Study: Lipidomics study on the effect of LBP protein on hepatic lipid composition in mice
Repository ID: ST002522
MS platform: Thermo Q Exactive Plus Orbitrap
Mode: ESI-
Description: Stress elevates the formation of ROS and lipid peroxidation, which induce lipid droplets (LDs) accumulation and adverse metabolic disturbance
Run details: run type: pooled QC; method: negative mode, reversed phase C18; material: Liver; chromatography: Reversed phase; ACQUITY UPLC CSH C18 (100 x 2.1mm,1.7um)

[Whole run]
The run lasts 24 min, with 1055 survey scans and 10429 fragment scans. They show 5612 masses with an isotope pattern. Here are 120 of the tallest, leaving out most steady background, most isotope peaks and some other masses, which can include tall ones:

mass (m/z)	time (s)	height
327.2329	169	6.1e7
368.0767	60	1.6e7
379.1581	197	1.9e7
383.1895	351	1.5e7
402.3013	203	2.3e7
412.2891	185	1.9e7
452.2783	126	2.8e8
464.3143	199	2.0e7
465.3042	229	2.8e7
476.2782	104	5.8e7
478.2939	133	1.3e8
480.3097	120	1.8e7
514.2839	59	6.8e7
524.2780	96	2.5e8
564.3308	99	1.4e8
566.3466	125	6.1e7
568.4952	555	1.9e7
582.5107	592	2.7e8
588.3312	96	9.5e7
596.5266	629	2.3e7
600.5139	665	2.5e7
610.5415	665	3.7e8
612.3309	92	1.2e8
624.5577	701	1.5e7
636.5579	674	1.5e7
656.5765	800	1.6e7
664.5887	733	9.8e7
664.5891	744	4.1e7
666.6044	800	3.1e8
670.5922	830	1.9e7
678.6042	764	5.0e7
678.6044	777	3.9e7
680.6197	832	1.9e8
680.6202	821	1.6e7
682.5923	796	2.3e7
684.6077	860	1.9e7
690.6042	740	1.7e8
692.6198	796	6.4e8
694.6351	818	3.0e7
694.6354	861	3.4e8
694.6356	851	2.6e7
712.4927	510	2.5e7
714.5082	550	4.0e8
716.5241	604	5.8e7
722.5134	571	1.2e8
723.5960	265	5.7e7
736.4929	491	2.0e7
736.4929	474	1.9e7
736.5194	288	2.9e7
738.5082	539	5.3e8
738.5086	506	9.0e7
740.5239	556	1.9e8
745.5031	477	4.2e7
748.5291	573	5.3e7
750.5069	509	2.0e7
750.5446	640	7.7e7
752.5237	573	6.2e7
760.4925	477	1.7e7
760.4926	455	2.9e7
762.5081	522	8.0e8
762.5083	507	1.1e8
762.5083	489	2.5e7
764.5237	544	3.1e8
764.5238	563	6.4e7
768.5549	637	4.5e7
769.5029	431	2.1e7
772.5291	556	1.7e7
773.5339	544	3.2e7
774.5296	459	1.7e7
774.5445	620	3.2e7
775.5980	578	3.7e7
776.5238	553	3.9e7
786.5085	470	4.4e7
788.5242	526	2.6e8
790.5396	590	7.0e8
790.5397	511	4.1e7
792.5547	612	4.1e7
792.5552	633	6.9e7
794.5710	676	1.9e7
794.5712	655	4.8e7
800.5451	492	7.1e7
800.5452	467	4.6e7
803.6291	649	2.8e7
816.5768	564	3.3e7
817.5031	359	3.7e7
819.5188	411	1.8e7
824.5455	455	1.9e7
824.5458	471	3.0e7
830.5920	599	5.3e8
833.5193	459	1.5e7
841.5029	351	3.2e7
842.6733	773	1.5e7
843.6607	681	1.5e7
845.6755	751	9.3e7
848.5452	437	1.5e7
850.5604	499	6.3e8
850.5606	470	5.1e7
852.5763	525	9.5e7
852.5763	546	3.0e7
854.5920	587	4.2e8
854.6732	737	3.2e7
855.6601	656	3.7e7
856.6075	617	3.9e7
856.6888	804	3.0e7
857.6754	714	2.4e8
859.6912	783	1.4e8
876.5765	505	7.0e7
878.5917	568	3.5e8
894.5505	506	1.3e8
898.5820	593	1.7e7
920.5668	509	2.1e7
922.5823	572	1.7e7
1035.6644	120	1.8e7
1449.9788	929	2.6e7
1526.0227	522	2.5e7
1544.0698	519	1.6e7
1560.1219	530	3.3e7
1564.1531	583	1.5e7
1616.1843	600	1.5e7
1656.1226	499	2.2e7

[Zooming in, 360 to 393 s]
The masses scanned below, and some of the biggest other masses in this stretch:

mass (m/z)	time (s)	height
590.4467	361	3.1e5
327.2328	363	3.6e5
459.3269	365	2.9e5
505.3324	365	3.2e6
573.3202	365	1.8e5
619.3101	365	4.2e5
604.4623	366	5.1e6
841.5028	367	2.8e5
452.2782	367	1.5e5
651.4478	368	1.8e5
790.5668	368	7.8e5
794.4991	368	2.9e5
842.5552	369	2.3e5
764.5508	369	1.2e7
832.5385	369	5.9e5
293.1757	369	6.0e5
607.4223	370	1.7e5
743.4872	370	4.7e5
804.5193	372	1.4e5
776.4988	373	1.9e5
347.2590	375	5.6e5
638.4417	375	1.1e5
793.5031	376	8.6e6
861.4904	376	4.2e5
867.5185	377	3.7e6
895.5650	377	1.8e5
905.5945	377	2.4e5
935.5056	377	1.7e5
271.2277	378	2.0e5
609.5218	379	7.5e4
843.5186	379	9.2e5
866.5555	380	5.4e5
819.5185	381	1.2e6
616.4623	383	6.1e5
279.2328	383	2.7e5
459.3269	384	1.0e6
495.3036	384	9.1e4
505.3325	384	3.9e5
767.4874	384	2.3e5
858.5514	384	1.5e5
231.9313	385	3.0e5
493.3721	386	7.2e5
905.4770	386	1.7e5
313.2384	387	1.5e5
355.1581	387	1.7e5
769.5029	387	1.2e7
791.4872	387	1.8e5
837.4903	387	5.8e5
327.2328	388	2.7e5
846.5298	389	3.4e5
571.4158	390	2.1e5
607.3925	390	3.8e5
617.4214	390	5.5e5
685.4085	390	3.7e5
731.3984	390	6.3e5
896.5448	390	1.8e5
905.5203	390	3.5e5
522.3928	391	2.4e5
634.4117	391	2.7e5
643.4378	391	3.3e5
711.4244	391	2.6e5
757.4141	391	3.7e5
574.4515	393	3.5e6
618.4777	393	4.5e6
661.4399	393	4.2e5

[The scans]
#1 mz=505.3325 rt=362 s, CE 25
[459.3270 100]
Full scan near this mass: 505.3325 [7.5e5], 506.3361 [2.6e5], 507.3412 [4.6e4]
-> Composition C33H45O4-; not identified further.
Fragment ions: 459.3270 C32H43O2- (CH2O2 lost)

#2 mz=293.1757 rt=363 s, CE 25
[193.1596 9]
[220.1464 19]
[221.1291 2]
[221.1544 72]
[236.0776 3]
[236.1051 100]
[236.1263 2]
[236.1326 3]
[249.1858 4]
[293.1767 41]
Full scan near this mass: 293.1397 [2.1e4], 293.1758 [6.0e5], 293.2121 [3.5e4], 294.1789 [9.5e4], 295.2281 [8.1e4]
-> Composition C17H25O4-; not identified further.
Fragment ions: 293.1767 precursor | 236.1051 C13H16O4-• | 221.1544 C14H21O2- (C3H4O2 lost) | 220.1464 C14H20O2-• | 193.1596 C13H21O-

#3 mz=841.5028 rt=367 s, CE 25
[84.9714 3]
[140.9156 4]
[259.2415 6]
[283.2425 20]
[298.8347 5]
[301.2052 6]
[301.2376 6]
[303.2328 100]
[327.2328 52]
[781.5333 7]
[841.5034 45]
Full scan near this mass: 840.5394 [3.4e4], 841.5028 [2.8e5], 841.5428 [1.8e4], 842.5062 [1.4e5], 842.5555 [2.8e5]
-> Composition C48H74O10P-; not identified further. Class: Glycerophospholipids.
Fragment ions: 841.5034 precursor | 327.2328 C22H31O2- | 303.2328 C20H31O2- | 301.2376 C17H33O4- | 283.2425 C21H31-

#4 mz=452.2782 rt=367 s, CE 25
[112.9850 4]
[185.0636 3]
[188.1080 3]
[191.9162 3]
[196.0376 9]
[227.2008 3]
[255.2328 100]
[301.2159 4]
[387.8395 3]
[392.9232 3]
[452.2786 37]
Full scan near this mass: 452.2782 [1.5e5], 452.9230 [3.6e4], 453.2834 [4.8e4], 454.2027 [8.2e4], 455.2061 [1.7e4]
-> lysophosphatidylethanolamine; LPE 16:0; C21H44NO7P; [M-H]-. Branching and the place of the chain on the backbone are not determined.
Fragment ions: 452.2786 precursor | 255.2328 C16H31O2- | 196.0376 C5H11NO5P-

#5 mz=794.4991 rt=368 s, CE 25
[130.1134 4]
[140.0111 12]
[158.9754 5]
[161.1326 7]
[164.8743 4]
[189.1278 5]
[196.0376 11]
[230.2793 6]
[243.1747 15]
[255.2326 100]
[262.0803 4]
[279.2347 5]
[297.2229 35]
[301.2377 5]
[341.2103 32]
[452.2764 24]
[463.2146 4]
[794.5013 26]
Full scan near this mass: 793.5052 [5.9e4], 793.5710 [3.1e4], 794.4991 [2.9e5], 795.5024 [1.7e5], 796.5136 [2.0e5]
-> Lipid PE 38:6;O2 (C43H74NO10P, [M-H]-); chains and positions are not fixed.
Fragment ions: 794.5013 precursor | 452.2764 C25H40O7-• | 341.2103 C15H34O6P- | 301.2377 C17H33O4- | 297.2229 C21H29O- | 255.2326 C16H31O2- | 243.1747 C17H23O- | 196.0376 C5H11NO5P- | 189.1278 C13H17O- | 161.1326 C12H17- | 140.0111 C2H7NO4P-

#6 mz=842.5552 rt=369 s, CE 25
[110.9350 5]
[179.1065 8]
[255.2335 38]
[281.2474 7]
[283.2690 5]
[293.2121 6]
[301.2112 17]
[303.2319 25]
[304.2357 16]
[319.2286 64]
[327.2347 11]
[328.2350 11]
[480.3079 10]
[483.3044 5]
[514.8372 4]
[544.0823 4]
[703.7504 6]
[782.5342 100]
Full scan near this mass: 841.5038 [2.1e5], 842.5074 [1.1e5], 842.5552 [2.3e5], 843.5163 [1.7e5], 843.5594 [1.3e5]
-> Lipid PC 36:4;O (C44H80NO9P, [M+HCOO]-); chains and positions are not fixed.
Fragment ions: 782.5342 C43H77NO9P- (C2H4O2 lost) | 480.3079 C23H47NO7P- | 319.2286 C20H31O3- | 303.2319 C20H31O2- | 293.2121 C18H29O3- | 281.2474 C18H33O2- | 255.2335 C16H31O2-

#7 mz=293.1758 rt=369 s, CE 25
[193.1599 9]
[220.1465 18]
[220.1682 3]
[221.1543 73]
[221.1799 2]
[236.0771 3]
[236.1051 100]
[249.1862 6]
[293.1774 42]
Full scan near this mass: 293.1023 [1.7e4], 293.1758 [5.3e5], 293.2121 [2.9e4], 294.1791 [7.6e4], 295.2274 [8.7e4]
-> Composition C17H25O4-; not identified further.
Fragment ions: 293.1774 precursor | 249.1862 C16H25O2- (CO2 lost) | 236.1051 C13H16O4-• | 221.1543 C14H21O2- (C3H4O2 lost) | 220.1465 C14H20O2-• | 193.1599 C13H21O-

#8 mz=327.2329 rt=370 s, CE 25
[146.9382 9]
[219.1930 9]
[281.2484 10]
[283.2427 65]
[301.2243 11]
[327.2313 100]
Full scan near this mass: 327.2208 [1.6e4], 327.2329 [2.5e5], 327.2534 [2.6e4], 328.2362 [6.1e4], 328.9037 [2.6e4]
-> Composition C22H31O2-; not identified further. Possibly formed in the source.
Fragment ions: 327.2313 precursor | 283.2427 C21H31- (CO2 lost)

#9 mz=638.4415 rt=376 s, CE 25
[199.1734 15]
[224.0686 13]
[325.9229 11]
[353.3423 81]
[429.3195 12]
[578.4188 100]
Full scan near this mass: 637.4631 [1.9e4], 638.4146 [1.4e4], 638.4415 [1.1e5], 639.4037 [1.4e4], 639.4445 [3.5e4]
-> Lipid: LPC 23:0 (C31H64NO7P, [M+HCOO]-). The spectrum gives chain length, not branching or attachment site.
Fragment ions: 578.4188 C30H61NO7P- (C2H4O2 lost) | 353.3423 C23H45O2- | 224.0686 C7H15NO5P-

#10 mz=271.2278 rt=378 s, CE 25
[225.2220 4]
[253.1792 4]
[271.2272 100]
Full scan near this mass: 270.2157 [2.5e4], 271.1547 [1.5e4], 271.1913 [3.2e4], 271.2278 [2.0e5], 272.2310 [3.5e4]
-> Best ion formula, uncertain: C16H31O3-. A better scan would help confirm this.

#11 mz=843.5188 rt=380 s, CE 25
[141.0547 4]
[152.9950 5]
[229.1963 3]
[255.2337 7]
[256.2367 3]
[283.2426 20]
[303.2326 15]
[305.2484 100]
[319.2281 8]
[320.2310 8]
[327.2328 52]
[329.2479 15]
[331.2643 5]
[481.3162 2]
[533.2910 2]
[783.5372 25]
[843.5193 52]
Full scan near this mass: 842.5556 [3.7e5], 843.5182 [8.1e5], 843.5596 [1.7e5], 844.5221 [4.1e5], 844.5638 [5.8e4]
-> Level 3: PG 20:3_22:6 | C48H77O10P | [M-H]-.
Fragment ions: 843.5193 precursor | 331.2643 C22H35O2- | 329.2479 C22H33O2- | 327.2328 C22H31O2- | 319.2281 C20H31O3- | 305.2484 C20H33O2- | 303.2326 C20H31O2- | 283.2426 C21H31- | 255.2337 C16H31O2- | 152.9950 C3H6O5P-

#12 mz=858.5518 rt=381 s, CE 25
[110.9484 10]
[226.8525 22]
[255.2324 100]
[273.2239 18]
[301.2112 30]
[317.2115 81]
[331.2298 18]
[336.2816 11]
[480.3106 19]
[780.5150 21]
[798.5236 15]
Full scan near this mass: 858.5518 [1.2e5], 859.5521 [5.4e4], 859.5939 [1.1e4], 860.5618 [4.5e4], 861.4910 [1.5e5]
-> Tentatively the lipid PC 36:4;O2 (C44H80NO10P, [M+HCOO]-).
Fragment ions: 480.3106 C23H47NO7P- | 331.2298 C24H29N-• | 317.2115 C20H29O3- | 255.2324 C16H31O2-

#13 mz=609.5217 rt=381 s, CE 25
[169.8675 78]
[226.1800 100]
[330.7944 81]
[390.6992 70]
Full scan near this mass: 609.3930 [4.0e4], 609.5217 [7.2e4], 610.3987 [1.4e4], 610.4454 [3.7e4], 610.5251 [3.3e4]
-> Reads as inorganic or metal-containing ion.

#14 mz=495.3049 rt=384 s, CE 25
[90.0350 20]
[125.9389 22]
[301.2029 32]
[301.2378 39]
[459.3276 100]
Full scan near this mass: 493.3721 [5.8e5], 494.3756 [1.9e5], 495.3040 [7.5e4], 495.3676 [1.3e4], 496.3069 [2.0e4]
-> Neutral losses: HCl to 459.3276.

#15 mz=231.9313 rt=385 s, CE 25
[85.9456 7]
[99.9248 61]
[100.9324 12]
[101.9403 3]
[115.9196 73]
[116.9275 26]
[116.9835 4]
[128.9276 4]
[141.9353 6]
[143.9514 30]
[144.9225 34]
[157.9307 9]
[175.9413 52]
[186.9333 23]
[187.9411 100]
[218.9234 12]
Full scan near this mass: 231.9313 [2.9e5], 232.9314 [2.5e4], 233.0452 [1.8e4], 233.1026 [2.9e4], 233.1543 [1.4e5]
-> Reads as inorganic or metal-containing ion.

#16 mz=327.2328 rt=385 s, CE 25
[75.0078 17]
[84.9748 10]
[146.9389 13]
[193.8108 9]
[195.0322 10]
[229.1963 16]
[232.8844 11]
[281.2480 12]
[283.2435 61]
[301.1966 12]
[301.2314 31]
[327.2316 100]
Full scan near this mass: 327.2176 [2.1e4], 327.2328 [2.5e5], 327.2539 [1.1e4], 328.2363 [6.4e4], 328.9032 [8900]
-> Best ion formula, uncertain: C22H31O2-. Possibly formed in the source.

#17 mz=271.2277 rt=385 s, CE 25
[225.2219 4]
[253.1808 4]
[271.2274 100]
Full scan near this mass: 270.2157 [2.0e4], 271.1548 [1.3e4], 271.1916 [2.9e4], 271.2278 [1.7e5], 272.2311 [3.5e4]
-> Composition C16H31O3-; not identified further. A better scan would help confirm this.
Fragment ions: 271.2274 precursor | 225.2219 C15H29O- (CH2O2 lost)

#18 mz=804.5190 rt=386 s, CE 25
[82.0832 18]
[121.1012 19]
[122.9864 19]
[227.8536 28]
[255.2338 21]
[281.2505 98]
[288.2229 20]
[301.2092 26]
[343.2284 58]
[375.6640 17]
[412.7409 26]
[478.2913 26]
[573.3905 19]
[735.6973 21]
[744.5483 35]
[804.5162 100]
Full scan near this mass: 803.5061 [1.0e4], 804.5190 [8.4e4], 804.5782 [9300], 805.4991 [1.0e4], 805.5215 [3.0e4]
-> Best ion formula, uncertain: C45H75NO9P-.

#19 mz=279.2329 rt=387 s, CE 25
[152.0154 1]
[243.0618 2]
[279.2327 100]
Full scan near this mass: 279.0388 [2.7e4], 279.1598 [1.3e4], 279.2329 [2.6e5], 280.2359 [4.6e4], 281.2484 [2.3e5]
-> Best ion formula, uncertain: C18H31O2-. A better scan would help confirm this.

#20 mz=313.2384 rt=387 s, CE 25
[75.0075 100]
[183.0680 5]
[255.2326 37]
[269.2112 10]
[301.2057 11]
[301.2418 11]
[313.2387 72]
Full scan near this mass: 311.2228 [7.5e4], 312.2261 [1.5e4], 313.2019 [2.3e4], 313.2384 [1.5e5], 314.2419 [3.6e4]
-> Ion C18H33O4-, likely [M-H]- of C18H34O4; structure open.

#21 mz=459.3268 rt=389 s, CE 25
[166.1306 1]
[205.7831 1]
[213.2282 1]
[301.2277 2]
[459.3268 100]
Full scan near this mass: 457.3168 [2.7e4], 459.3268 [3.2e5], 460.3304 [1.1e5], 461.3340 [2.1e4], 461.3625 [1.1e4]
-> Best ion formula, uncertain: C32H43O2-. Another ion of the same compound would help confirm this.

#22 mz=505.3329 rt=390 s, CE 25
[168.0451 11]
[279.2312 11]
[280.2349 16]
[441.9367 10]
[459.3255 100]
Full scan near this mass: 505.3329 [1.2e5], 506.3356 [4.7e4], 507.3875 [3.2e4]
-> Best ion formula, uncertain: C33H45O4-. A better scan would help confirm this.
Fragment ions: 459.3255 C32H43O2- (CH2O2 lost)

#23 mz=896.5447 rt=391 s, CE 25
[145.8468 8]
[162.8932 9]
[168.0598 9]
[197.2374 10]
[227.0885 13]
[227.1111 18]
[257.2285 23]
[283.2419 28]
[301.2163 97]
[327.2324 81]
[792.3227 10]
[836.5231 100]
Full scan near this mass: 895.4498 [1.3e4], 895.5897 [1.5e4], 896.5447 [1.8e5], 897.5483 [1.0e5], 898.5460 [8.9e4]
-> The fragments point to phosphatidylcholine: PC 20:5_22:6, C50H78NO8P, [M+HCOO]-.
Fragment ions: 836.5231 C49H75NO8P- (C2H4O2 lost) | 327.2324 C22H31O2- | 301.2163 C20H29O2-

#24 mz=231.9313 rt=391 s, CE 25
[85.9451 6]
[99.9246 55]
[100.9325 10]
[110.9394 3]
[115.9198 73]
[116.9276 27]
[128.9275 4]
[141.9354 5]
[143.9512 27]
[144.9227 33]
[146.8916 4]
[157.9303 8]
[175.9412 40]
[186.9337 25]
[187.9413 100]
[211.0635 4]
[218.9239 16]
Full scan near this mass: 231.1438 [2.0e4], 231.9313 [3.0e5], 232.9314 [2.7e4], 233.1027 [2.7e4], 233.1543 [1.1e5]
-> Reads as inorganic or metal-containing ion.

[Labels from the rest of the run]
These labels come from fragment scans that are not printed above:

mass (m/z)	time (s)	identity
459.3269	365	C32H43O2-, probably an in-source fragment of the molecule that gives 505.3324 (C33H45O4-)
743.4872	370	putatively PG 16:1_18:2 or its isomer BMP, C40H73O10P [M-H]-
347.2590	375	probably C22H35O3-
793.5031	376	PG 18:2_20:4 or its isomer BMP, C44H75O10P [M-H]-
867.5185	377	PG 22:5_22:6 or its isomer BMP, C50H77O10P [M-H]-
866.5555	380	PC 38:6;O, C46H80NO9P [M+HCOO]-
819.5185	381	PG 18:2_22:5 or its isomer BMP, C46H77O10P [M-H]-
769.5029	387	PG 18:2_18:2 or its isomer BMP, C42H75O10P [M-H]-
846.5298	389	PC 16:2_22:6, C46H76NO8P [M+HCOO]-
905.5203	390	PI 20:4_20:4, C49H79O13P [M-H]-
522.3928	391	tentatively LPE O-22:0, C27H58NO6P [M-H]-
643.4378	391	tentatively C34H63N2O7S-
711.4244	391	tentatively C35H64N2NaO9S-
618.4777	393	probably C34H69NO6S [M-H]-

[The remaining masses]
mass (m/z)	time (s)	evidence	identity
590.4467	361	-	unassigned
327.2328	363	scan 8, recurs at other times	C22H31O2- (perhaps background, or a peak's tail)
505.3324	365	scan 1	C33H45O4-
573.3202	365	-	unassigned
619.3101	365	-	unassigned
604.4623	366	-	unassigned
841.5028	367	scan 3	C48H74O10P-
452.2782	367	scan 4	LPE 16:0, C21H44NO7P [M-H]-
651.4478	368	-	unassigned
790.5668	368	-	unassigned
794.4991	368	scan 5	PE 38:6;O2, C43H74NO10P [M-H]-
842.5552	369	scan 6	PC 36:4;O, C44H80NO9P [M+HCOO]-
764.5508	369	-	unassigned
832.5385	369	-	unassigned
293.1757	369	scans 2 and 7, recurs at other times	C17H25O4- (perhaps background, or a peak's tail)
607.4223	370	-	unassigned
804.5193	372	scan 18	tentatively C45H75NO9P-
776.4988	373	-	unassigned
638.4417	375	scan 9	LPC 23:0, C31H64NO7P [M+HCOO]-
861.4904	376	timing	probably [M-H+HCOONa]- of the molecule that gives 793.5031 (PG 18:2_20:4 or its isomer BMP)
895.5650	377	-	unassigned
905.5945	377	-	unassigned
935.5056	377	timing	probably [M-H+HCOONa]- of the molecule that gives 867.5185 (PG 22:5_22:6 or its isomer BMP)
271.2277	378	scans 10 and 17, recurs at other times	tentatively C16H31O3- (perhaps background, or a peak's tail)
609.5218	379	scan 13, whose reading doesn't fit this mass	unassigned
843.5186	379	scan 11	PG 20:3_22:6 or its isomer BMP, C48H77O10P [M-H]-
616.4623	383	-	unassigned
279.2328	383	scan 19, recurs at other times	tentatively C18H31O2- (perhaps background, or a peak's tail)
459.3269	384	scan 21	tentatively C32H43O2-
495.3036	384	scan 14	unassigned
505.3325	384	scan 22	tentatively C33H45O4-
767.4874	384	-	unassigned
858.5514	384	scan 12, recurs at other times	tentatively PC 36:4;O2, C44H80NO10P [M+HCOO]- (perhaps background, or a peak's tail)
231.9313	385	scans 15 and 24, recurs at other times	probably an inorganic or metal-containing ion (perhaps background, or a peak's tail)
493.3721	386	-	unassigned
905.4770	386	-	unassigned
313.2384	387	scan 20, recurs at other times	probably C18H34O4 [M-H]- (perhaps background, or a peak's tail)
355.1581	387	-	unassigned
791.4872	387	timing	probably [M+Na-2H]- of the molecule that gives 769.5029 (PG 18:2_18:2 or its isomer BMP)
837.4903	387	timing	probably [M-H+HCOONa]- of the molecule that gives 769.5029 (PG 18:2_18:2 or its isomer BMP)
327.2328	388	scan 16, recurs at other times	tentatively C22H31O2- (perhaps background, or a peak's tail)
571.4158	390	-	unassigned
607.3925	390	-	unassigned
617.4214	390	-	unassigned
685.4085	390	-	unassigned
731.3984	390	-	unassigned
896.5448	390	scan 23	PC 20:5_22:6, C50H78NO8P [M+HCOO]-
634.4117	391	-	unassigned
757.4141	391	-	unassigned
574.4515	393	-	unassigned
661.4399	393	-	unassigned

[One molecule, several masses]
- At 376 s, 2 masses probably come from one molecule, PG 18:2_20:4 or its isomer BMP (C44H75O10P): 793.5031 [M-H]- and 861.4904 [M-H+HCOONa]-.
- At 377 s, 2 masses probably come from one molecule, PG 22:5_22:6 or its isomer BMP (C50H77O10P): 867.5185 [M-H]- and 935.5056 [M-H+HCOONa]-.
- At 387 s, 3 masses probably come from one molecule, PG 18:2_18:2 or its isomer BMP (C42H75O10P): 769.5029 [M-H]-, 791.4872 [M+Na-2H]- and 837.4903 [M-H+HCOONa]-.